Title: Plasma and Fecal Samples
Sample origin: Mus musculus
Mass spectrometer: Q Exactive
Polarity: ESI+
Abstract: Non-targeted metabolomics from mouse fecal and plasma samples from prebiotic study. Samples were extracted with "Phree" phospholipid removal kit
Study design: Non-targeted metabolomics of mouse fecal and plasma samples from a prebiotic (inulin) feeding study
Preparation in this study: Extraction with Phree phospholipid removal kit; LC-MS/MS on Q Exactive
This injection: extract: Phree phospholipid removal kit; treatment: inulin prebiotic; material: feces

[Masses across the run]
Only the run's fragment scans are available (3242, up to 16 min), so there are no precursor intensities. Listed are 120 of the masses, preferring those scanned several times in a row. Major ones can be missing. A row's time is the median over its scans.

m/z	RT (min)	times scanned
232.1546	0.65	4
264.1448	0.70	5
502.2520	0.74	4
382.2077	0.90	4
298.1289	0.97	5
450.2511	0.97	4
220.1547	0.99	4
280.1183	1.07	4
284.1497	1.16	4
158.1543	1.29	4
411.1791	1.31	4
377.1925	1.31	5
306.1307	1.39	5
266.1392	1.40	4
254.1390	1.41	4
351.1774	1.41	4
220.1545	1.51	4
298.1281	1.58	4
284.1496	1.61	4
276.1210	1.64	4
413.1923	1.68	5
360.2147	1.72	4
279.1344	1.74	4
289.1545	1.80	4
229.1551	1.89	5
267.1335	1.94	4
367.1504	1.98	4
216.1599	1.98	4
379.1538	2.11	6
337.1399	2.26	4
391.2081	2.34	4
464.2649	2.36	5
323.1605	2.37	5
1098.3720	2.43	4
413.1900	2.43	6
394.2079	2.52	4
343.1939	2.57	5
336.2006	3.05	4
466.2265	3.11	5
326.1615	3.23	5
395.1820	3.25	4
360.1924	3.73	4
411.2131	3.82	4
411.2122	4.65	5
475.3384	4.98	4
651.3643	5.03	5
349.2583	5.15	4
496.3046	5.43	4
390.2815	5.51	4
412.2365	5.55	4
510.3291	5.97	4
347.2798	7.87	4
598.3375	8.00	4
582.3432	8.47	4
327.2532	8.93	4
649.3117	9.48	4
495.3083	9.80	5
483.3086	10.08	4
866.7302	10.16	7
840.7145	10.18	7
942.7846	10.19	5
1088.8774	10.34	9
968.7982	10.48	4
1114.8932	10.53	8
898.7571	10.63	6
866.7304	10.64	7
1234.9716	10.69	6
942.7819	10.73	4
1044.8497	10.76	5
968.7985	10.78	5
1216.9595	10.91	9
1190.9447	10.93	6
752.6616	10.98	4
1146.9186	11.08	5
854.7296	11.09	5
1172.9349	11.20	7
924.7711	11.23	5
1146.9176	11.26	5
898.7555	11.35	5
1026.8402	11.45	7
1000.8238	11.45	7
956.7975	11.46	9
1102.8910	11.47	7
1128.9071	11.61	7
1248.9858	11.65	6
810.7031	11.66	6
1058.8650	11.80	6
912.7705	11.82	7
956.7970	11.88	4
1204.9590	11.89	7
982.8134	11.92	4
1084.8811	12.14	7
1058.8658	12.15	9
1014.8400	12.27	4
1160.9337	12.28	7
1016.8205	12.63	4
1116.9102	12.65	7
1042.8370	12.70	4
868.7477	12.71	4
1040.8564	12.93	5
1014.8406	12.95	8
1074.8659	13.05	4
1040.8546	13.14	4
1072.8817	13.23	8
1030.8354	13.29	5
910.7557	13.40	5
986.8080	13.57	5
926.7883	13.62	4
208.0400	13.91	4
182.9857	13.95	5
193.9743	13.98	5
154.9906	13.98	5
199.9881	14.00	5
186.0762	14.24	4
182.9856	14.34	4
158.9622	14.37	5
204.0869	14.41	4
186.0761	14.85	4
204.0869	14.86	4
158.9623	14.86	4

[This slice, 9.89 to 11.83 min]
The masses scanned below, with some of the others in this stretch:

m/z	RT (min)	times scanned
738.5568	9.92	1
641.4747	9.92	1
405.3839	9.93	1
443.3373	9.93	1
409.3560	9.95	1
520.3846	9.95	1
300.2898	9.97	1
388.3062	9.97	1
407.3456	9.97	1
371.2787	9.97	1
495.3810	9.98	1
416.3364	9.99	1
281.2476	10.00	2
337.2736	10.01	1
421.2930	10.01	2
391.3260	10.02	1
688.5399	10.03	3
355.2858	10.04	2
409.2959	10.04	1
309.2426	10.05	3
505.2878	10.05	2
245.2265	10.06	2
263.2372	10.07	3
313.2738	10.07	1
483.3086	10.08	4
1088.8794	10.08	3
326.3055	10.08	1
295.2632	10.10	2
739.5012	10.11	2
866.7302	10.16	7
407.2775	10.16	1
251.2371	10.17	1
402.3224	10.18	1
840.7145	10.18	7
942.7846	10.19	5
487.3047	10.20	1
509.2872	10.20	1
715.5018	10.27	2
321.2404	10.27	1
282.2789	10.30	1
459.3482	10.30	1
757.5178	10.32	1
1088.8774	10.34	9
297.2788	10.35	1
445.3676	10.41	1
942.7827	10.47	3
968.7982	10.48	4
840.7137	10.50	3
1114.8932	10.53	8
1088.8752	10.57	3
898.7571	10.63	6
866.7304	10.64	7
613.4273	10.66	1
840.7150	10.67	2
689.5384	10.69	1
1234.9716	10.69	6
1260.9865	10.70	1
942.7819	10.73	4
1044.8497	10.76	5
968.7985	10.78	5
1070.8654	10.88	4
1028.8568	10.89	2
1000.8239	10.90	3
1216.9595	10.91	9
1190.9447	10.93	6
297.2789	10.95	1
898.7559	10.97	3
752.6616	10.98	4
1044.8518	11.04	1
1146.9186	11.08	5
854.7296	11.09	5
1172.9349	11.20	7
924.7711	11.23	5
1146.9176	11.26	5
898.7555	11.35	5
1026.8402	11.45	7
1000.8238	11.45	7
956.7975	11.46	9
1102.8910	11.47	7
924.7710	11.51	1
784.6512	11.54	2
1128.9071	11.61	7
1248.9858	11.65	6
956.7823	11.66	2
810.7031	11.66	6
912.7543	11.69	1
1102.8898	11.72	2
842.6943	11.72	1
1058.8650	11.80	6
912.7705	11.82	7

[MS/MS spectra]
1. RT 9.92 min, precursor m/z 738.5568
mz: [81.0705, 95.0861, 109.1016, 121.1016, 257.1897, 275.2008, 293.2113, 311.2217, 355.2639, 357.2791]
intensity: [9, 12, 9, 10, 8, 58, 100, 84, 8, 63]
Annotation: Best ion formula, uncertain: C42H76NO9+.
Annotated peaks:
- 81.0705 C6H9+
- 95.0861 C7H11+
- 109.1016 C8H13+
- 121.1016 C9H13+
- 257.1897 C18H25O+
- 275.2008 C18H27O2+
- 293.2113 C18H29O3+
- 311.2217 C18H31O4+
- 355.2639 C24H35O2+
- 357.2791 C24H37O2+

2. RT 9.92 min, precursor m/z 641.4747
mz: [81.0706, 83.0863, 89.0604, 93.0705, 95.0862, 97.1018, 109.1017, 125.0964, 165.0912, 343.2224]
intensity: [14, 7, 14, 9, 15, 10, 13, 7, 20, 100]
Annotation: Candidate ion formulas, none certain: C35H65N2O8+ 0.54. Under C35H65N2O8+: assigned ions: 343.2224 C17H31N2O5+, 165.0912 C10H13O2+, 125.0964 C8H13O+, 109.1017 C8H13+, 97.1018 C7H13+, 95.0862 C7H11+, 93.0705 C7H9+, 83.0863 C6H11+, 81.0706 C6H9+.

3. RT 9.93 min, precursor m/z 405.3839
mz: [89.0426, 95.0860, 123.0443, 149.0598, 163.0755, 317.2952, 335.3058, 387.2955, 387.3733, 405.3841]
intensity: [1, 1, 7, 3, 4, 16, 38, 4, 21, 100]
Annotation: Formula only (level 4): C26H48N2O, [M+H]+.
Annotated peaks:
- 317.2952 C21H37N2+
- 335.3058 C21H39N2O+
- 387.3733 C26H47N2+
- 405.3841 precursor

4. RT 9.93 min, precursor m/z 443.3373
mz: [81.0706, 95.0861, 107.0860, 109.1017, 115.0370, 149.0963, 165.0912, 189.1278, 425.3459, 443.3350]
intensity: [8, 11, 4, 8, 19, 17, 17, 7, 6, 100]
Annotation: By mass alone: 149.0963 C10H13O+, 109.1017 C8H13+, 107.0860 C8H11+, 95.0861 C7H11+, 81.0706 C6H9+.

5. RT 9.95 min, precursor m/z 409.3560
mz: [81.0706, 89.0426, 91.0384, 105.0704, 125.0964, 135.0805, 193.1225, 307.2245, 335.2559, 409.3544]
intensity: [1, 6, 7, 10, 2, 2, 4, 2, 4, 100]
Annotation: By mass alone: 125.0964 C8H13O+, 105.0704 C8H9+, 81.0706 C6H9+.

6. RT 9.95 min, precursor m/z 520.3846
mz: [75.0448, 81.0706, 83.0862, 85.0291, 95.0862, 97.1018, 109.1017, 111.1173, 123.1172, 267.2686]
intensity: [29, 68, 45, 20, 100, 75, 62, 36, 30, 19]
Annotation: Candidate ion formulas, none certain: C27H54NO8+ 0.81. Under C27H54NO8+: assigned ions: 267.2686 C18H35O+, 123.1172 C9H15+, 111.1173 C8H15+, 109.1017 C8H13+, 97.1018 C7H13+, 95.0862 C7H11+, 85.0291 C4H5O2+, 83.0862 C6H11+, 81.0706 C6H9+, 75.0448 C3H7O2+.

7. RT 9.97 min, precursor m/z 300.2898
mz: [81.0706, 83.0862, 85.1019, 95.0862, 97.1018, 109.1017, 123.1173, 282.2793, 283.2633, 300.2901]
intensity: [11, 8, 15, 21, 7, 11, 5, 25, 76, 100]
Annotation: [M+H]+ of C18H37NO2; probably Palmitoylethanolamide, CCCCCCCCCCCCCCCC(=O)NCCO or a near isomer. Likely class: Organonitrogen compounds.
Annotated peaks:
- 81.0706 C6H9+
- 83.0862 C6H11+
- 85.1019 C6H13+
- 95.0862 C7H11+
- 97.1018 C7H13+
- 109.1017 C8H13+
- 123.1173 C9H15+
- 282.2793 C18H36NO+
- 283.2633 C18H35O2+
- 300.2901 precursor

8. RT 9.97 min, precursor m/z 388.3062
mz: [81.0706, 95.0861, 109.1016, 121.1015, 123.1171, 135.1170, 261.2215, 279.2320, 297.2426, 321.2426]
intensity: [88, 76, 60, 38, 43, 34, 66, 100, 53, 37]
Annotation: Likely formula C21H38O5 ([M+NH4]+, ion C21H42NO5+). A better scan would help confirm this.
Structure candidates for C21H38O5 [M+NH4]+, most likely first:
- 0.15 CCCCCCC(CC1OC1CCCCCCCC(=O)OC)OC(C)=O
- 0.85 not listed
Annotated peaks:
- 81.0706 C6H9+
- 95.0861 C7H11+
- 109.1016 C8H13+
- 121.1015 C9H13+
- 123.1171 C9H15+
- 135.1170 C10H15+
- 261.2215 C18H29O+
- 279.2320 C18H31O2+
- 297.2426 C18H33O3+
- 321.2426 C20H33O3+

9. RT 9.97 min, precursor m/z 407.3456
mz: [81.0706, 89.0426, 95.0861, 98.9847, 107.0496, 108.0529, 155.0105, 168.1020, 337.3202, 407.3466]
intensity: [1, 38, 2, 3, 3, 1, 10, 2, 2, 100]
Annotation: By mass alone: 107.0496 C7H7O+, 95.0861 C7H11+.

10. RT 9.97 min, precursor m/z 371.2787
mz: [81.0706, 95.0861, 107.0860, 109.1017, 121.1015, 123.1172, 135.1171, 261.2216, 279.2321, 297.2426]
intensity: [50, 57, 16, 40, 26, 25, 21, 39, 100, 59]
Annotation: Elutes with scan 8, and the two masses fit one molecule, C21H38O5, as [M+NH4]+ there and [M+H]+ here. Tentatively the lipid MG 18:2;O (C21H38O5, [M+H]+).
Annotated peaks:
- 81.0706 C6H9+
- 95.0861 C7H11+
- 107.0860 C8H11+
- 109.1017 C8H13+
- 121.1015 C9H13+
- 123.1172 C9H15+
- 135.1171 C10H15+
- 261.2216 C18H29O+
- 279.2321 C18H31O2+
- 297.2426 C18H33O3+

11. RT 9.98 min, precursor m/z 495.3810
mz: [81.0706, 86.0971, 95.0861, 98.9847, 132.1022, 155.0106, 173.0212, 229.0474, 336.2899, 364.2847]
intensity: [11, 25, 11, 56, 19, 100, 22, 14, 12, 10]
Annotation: By mass alone: 132.1022 C6H14NO2+, 95.0861 C7H11+, 86.0971 C5H12N+, 81.0706 C6H9+. Commonly read as 86.0971 (leucine or isoleucine immonium), though other structures fit.

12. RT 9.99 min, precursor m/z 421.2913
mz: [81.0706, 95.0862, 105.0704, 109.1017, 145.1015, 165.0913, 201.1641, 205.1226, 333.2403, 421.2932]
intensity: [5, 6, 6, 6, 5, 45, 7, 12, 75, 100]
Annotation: Candidate ion formulas, none certain: C20H41N2O7+ 0.51. Under C20H41N2O7+: peaks explained: 333.2403 C16H33N2O5+, 205.1226 C13H17O2+, 201.1641 C15H21+, 165.0913 C10H13O2+, 145.1015 C11H13+, 109.1017 C8H13+, 105.0704 C8H9+, 95.0862 C7H11+, 81.0706 C6H9+.

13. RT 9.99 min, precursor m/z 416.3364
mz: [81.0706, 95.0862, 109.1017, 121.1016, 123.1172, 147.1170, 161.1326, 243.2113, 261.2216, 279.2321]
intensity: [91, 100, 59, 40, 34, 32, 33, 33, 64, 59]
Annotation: Best ion formula, uncertain: C23H46NO5+. A better scan would help confirm this.
Annotated peaks:
- 81.0706 C6H9+
- 95.0862 C7H11+
- 109.1017 C8H13+
- 121.1016 C9H13+
- 123.1172 C9H15+
- 147.1170 C11H15+
- 161.1326 C12H17+

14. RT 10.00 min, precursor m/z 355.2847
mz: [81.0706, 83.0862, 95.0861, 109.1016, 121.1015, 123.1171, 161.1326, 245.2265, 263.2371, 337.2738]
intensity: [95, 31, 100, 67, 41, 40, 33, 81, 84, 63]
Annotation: Likely formula C21H38O4 ([M+H]+, ion C21H39O4+).
Annotated peaks:
- 81.0706 C6H9+
- 83.0862 C6H11+
- 95.0861 C7H11+
- 109.1016 C8H13+
- 121.1015 C9H13+
- 123.1171 C9H15+
- 161.1326 C12H17+
- 245.2265 C18H29+
- 263.2371 C18H31O+
- 337.2738 C21H37O3+

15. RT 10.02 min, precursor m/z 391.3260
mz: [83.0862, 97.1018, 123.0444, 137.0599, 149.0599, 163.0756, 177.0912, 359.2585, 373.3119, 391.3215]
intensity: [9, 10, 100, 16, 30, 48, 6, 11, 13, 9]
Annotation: By mass alone: 123.0444 C7H7O2+, 97.1018 C7H13+, 83.0862 C6H11+. Candidate ion formulas, none certain: C22H47O3S+ 0.12.

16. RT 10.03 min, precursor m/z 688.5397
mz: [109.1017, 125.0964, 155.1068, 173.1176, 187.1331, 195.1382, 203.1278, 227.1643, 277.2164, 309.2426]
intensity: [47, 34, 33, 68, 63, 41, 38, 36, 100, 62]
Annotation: By mass alone: 173.1176 C9H17O3+, 155.1068 C9H15O2+, 125.0964 C8H13O+, 109.1017 C8H13+.

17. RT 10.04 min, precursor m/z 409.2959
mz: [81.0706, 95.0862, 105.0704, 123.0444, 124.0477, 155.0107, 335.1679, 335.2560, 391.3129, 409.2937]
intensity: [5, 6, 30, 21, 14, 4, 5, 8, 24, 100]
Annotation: By mass alone: 123.0444 C7H7O2+, 105.0704 C8H9+, 95.0862 C7H11+, 81.0706 C6H9+.

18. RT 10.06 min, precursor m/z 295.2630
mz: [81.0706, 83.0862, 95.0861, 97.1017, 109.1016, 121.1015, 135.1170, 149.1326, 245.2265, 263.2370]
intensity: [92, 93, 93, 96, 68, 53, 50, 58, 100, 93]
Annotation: Likely formula C19H34O2 ([M+H]+, ion C19H35O2+).
Annotated peaks:
- 81.0706 C6H9+
- 83.0862 C6H11+
- 95.0861 C7H11+
- 97.1017 C7H13+
- 109.1016 C8H13+
- 121.1015 C9H13+
- 135.1170 C10H15+
- 149.1326 C11H17+
- 245.2265 C18H29+
- 263.2370 C18H31O+

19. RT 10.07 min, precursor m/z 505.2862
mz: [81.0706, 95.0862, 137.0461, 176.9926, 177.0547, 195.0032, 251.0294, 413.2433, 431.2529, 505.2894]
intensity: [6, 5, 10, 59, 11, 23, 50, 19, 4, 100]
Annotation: By mass alone: 137.0461 C5H5N4O+, 95.0862 C7H11+, 81.0706 C6H9+.

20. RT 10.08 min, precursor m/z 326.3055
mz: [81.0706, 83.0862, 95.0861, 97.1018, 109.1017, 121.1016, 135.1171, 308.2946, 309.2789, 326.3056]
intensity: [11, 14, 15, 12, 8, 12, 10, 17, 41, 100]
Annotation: Tentatively the lipid NAE 18:1 (C20H39NO2, [M+H]+).
Annotated peaks:
- 81.0706 C6H9+
- 83.0862 C6H11+
- 95.0861 C7H11+
- 97.1018 C7H13+
- 109.1017 C8H13+
- 121.1016 C9H13+
- 135.1171 C10H15+
- 308.2946 C20H38NO+
- 309.2789 C20H37O2+
- 326.3056 precursor

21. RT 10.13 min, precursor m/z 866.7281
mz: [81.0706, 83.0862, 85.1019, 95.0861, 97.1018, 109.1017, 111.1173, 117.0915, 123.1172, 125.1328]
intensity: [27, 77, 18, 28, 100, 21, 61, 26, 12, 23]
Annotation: By mass alone: 125.1328 C9H17+, 123.1172 C9H15+, 117.0915 C6H13O2+, 111.1173 C8H15+, 109.1017 C8H13+, 97.1018 C7H13+, 95.0861 C7H11+, 85.1019 C6H13+, 83.0862 C6H11+, 81.0706 C6H9+.

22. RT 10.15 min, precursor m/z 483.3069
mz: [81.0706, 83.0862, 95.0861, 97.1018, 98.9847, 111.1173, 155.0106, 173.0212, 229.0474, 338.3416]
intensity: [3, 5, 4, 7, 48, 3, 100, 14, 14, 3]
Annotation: Tentatively the lipid LPG O-17:1 (C23H47O8P, [M+H]+).
Annotated peaks:
- 83.0862 C6H11+
- 97.1018 C7H13+
- 98.9847 H4O4P+
- 155.0106 C3H8O5P+
- 173.0212 C3H10O6P+
- 229.0474 C6H14O7P+

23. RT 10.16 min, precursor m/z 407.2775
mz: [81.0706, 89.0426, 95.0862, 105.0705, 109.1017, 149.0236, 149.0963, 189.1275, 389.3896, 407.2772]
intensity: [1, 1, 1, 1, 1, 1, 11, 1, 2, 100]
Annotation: By mass alone: 149.0963 C10H13O+, 109.1017 C8H13+, 105.0705 C8H9+, 95.0862 C7H11+, 81.0706 C6H9+.

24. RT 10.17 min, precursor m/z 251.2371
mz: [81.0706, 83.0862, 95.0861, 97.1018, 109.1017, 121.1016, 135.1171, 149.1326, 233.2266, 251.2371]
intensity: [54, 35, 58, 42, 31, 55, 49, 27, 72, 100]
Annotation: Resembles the [M+H-H2O]+ spectrum of FA 14:1 (m/z 209.1900); the precursor differs by +C3H6. That gives C17H31O+. Suggests C3H6 more (longer chain).
Annotated peaks:
- 81.0706 C6H9+
- 83.0862 C6H11+
- 95.0861 C7H11+
- 97.1018 C7H13+
- 109.1017 C8H13+
- 121.1016 C9H13+
- 135.1171 C10H15+
- 149.1326 C11H17+
- 233.2266 C17H29+
- 251.2371 precursor

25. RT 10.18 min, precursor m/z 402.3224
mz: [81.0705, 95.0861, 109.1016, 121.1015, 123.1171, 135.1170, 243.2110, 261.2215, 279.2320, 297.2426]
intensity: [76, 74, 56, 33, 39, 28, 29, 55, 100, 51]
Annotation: Candidate ion formulas, none certain: C22H44NO5+ 0.58. Under C22H44NO5+: fragment formulas: 297.2426 C18H33O3+, 135.1170 C10H15+, 123.1171 C9H15+, 121.1015 C9H13+, 109.1016 C8H13+, 95.0861 C7H11+, 81.0705 C6H9+.

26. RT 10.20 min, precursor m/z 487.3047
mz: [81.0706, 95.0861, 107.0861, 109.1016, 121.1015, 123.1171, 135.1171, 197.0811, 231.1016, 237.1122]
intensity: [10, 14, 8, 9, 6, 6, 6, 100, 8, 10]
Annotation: The ion is C29H43O6+.
Annotated peaks:
- 81.0706 C6H9+
- 95.0861 C7H11+
- 107.0861 C8H11+
- 109.1016 C8H13+
- 121.1015 C9H13+
- 123.1171 C9H15+
- 135.1171 C10H15+
- 197.0811 C10H13O4+
- 231.1016 C14H15O3+
- 237.1122 C13H17O4+

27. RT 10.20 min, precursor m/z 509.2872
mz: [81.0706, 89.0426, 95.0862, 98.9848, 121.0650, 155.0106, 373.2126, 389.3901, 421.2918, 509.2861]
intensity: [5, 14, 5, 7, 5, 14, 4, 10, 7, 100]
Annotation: The ion is C29H42NaO6+. This ion alone may not settle the call.
Annotated peaks:
- 81.0706 C6H9+
- 95.0862 C7H11+
- 121.0650 C8H9O+
- 509.2861 precursor

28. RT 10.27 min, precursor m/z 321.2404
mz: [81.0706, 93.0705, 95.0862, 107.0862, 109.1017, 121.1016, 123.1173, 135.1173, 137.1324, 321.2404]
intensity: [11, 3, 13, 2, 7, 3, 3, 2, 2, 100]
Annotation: Likely formula C18H34O3 ([M+Na]+, ion C18H34NaO3+). This ion alone may not settle the call.
Annotated peaks:
- 81.0706 C6H9+
- 93.0705 C7H9+
- 95.0862 C7H11+
- 107.0862 C8H11+
- 109.1017 C8H13+
- 121.1016 C9H13+
- 123.1173 C9H15+
- 135.1173 C10H15+
- 137.1324 C10H17+
- 321.2404 precursor

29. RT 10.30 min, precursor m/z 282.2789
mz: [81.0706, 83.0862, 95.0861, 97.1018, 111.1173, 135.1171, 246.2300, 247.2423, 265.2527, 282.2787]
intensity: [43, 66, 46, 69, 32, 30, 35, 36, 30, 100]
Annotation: C18H35NO, [M+H]+: FA 18:1 amide or an isomer (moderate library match).
Annotated peaks:
- 81.0706 C6H9+
- 83.0862 C6H11+
- 95.0861 C7H11+
- 97.1018 C7H13+
- 111.1173 C8H15+
- 135.1171 C10H15+
- 247.2423 C18H31+
- 265.2527 C18H33O+
- 282.2787 precursor

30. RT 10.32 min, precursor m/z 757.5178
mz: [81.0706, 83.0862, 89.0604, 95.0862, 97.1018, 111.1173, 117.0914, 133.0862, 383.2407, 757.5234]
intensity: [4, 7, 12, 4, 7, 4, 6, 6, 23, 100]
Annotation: By mass alone: 133.0862 C6H13O3+, 117.0914 C6H13O2+, 111.1173 C8H15+, 97.1018 C7H13+, 95.0862 C7H11+, 89.0604 C4H9O2+, 83.0862 C6H11+, 81.0706 C6H9+. Commonly read as 133.0862 (polyethylene glycol unit), 89.0604 (polyethylene glycol unit), though other structures fit.

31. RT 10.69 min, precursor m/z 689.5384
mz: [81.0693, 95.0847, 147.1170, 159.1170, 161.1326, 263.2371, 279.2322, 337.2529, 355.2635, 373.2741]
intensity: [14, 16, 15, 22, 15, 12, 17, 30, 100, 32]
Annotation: By mass alone: 161.1326 C12H17+, 159.1170 C12H15+, 147.1170 C11H15+. Candidate ion formulas, none certain: C42H73O7+ 0.14.

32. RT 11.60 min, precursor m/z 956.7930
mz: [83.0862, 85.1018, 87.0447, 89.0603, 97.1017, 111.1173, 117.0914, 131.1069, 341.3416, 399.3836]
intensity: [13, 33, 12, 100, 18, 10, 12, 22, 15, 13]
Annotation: Best ion formula, uncertain: C52H110NO13+.
Annotated peaks:
- 83.0862 C6H11+
- 85.1018 C6H13+
- 87.0447 C4H7O2+
- 97.1017 C7H13+
- 111.1173 C8H15+
- 117.0914 C6H13O2+
- 131.1069 C7H15O2+
- 341.3416 C22H45O2+
- 399.3836 C25H51O3+

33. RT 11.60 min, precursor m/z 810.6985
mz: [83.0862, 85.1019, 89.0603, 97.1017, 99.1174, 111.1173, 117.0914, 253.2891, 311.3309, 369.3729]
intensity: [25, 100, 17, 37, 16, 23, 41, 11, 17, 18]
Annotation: Likely formula C45H92O10 ([M+NH4]+, ion C45H96NO10+).
Structure candidates for C45H92O10 [M+NH4]+, most likely first:
- 0.15 CCCCCCCCCCCCCCCCCCOCC(C)OCC(C)OCC(C)OCC(C)OCC(C)OCC(C)OCC(C)OCC(C)OCC(C)O (in silico)
- 0.08 CCCCCCCCCCCCCCCCCCOC(C)COC(C)COC(C)COC(C)COC(C)COC(C)COC(C)COC(C)COC(C)CO
- 0.77 not listed
Annotated peaks:
- 83.0862 C6H11+
- 85.1019 C6H13+
- 97.1017 C7H13+
- 99.1174 C7H15+
- 111.1173 C8H15+
- 117.0914 C6H13O2+
- 253.2891 C18H37+
- 311.3309 C21H43O+
- 369.3729 C24H49O2+

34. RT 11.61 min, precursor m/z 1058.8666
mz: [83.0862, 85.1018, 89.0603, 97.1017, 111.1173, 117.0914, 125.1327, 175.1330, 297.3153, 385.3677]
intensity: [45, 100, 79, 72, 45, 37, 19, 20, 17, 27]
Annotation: By mass alone: 125.1327 C9H17+, 117.0914 C6H13O2+, 111.1173 C8H15+, 97.1017 C7H13+, 89.0603 C4H9O2+, 85.1018 C6H13+, 83.0862 C6H11+. Commonly read as 89.0603 (polyethylene glycol unit), though other structures fit.

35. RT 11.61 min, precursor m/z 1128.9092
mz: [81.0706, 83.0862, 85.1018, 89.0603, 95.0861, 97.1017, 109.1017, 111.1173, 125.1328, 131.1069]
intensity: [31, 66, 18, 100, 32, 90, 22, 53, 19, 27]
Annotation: By mass alone: 131.1069 C7H15O2+, 125.1328 C9H17+, 111.1173 C8H15+, 109.1017 C8H13+, 97.1017 C7H13+, 95.0861 C7H11+, 89.0603 C4H9O2+, 85.1018 C6H13+, 83.0862 C6H11+, 81.0706 C6H9+. Commonly read as 89.0603 (polyethylene glycol unit), though other structures fit.

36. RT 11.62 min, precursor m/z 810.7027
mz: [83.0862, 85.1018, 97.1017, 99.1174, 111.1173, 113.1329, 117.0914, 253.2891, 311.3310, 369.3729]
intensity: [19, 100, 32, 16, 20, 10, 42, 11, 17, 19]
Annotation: Likely formula C45H92O10 ([M+NH4]+, ion C45H96NO10+).
Structure candidates for C45H92O10 [M+NH4]+, most likely first:
- 0.15 CCCCCCCCCCCCCCCCCCOCC(C)OCC(C)OCC(C)OCC(C)OCC(C)OCC(C)OCC(C)OCC(C)OCC(C)O (in silico)
- 0.08 CCCCCCCCCCCCCCCCCCOC(C)COC(C)COC(C)COC(C)COC(C)COC(C)COC(C)COC(C)COC(C)CO
- 0.77 not listed
Annotated peaks:
- 83.0862 C6H11+
- 85.1018 C6H13+
- 97.1017 C7H13+
- 99.1174 C7H15+
- 111.1173 C8H15+
- 113.1329 C8H17+
- 117.0914 C6H13O2+
- 253.2891 C18H37+
- 311.3310 C21H43O+
- 369.3729 C24H49O2+

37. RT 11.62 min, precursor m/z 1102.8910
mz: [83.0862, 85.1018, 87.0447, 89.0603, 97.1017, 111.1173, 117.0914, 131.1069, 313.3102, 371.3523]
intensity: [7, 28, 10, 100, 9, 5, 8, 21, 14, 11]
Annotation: By mass alone: 131.1069 C7H15O2+, 117.0914 C6H13O2+, 111.1173 C8H15+, 97.1017 C7H13+, 89.0603 C4H9O2+, 87.0447 C4H7O2+, 85.1018 C6H13+, 83.0862 C6H11+. Commonly read as 89.0603 (polyethylene glycol unit), though other structures fit.

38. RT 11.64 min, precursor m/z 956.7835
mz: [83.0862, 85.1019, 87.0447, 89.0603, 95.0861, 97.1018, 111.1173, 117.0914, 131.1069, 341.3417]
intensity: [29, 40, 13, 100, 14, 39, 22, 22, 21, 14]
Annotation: By mass alone: 131.1069 C7H15O2+, 117.0914 C6H13O2+, 111.1173 C8H15+, 97.1018 C7H13+, 95.0861 C7H11+, 89.0603 C4H9O2+, 87.0447 C4H7O2+, 85.1019 C6H13+, 83.0862 C6H11+. Commonly read as 89.0603 (polyethylene glycol unit), though other structures fit.

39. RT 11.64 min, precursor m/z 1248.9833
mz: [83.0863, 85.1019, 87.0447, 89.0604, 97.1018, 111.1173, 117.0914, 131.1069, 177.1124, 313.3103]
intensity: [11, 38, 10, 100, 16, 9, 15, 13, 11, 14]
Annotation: By mass alone: 131.1069 C7H15O2+, 117.0914 C6H13O2+, 111.1173 C8H15+, 97.1018 C7H13+, 89.0604 C4H9O2+, 87.0447 C4H7O2+, 85.1019 C6H13+, 83.0863 C6H11+. Commonly read as 89.0604 (polyethylene glycol unit), though other structures fit.

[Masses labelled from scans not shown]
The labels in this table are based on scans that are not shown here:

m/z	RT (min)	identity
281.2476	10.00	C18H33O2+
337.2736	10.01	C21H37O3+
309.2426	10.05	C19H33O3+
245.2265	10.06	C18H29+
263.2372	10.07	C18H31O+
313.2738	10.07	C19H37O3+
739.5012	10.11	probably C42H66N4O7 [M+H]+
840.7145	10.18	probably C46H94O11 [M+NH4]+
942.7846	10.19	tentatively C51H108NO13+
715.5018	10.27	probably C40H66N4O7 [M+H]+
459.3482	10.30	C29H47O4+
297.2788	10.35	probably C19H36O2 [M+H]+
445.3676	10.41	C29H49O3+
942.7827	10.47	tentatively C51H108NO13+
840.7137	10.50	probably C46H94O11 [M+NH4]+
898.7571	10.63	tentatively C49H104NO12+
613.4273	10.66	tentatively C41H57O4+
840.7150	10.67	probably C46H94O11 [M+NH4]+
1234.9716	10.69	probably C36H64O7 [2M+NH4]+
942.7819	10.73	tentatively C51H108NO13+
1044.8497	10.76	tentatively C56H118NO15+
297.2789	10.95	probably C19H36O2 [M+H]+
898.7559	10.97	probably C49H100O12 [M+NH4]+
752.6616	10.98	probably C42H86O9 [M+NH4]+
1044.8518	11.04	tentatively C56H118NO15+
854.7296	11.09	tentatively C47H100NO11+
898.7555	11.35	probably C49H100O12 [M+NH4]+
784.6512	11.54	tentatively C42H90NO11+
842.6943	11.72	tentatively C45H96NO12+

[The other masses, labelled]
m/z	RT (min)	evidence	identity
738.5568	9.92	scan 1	tentatively C42H76NO9+
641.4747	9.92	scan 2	not assigned
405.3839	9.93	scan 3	probably C26H48N2O [M+H]+
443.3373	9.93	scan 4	not assigned
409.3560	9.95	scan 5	not assigned
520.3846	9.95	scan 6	not assigned
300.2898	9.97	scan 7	likely Palmitoylethanolamide or an isomer, C18H37NO2 [M+H]+
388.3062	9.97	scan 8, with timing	probably [M+NH4]+ of the molecule that gives 371.2787 (tentatively MG 18:2;O)
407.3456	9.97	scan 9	not assigned
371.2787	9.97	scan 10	tentatively MG 18:2;O, C21H38O5 [M+H]+
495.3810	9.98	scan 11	not assigned
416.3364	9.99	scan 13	tentatively C23H46NO5+
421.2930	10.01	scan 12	not assigned
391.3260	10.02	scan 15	not assigned
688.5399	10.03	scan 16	not assigned
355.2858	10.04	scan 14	probably C21H38O4 [M+H]+
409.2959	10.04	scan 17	not assigned
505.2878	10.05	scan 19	not assigned
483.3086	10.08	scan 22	tentatively LPG O-17:1, C23H47O8P [M+H]+
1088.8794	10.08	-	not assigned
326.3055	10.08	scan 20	tentatively NAE 18:1, C20H39NO2 [M+H]+
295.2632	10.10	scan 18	probably C19H34O2 [M+H]+
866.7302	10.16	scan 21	not assigned
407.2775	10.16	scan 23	not assigned
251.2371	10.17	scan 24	C17H31O+
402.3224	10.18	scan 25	not assigned
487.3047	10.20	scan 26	C29H43O6+
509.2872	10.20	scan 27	probably C29H42NaO6+
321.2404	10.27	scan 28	probably C18H34O3 [M+Na]+
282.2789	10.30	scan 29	tentatively FA 18:1 amide or an isomer, C18H35NO [M+H]+, usually a lab contaminant
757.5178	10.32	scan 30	not assigned
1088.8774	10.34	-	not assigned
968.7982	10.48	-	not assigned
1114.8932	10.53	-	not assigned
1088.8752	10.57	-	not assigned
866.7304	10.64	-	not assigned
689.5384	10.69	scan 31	not assigned
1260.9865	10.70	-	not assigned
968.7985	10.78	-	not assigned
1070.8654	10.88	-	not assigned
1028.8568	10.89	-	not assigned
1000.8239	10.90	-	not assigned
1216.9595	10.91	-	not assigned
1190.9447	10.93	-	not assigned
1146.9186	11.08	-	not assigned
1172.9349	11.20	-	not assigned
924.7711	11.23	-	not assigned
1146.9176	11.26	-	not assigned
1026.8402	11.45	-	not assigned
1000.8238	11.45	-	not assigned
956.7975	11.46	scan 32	tentatively C52H110NO13+
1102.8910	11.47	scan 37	not assigned
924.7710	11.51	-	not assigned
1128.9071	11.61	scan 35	not assigned
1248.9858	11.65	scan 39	not assigned
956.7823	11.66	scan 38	not assigned
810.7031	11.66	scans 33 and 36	probably C45H92O10 [M+NH4]+
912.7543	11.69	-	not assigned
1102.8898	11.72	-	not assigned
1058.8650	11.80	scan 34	not assigned
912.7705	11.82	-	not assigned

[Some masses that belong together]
- At 9.97 min, 2 masses probably come from one molecule, tentatively MG 18:2;O (C21H38O5): 371.2787 [M+H]+ and 388.3062 [M+NH4]+.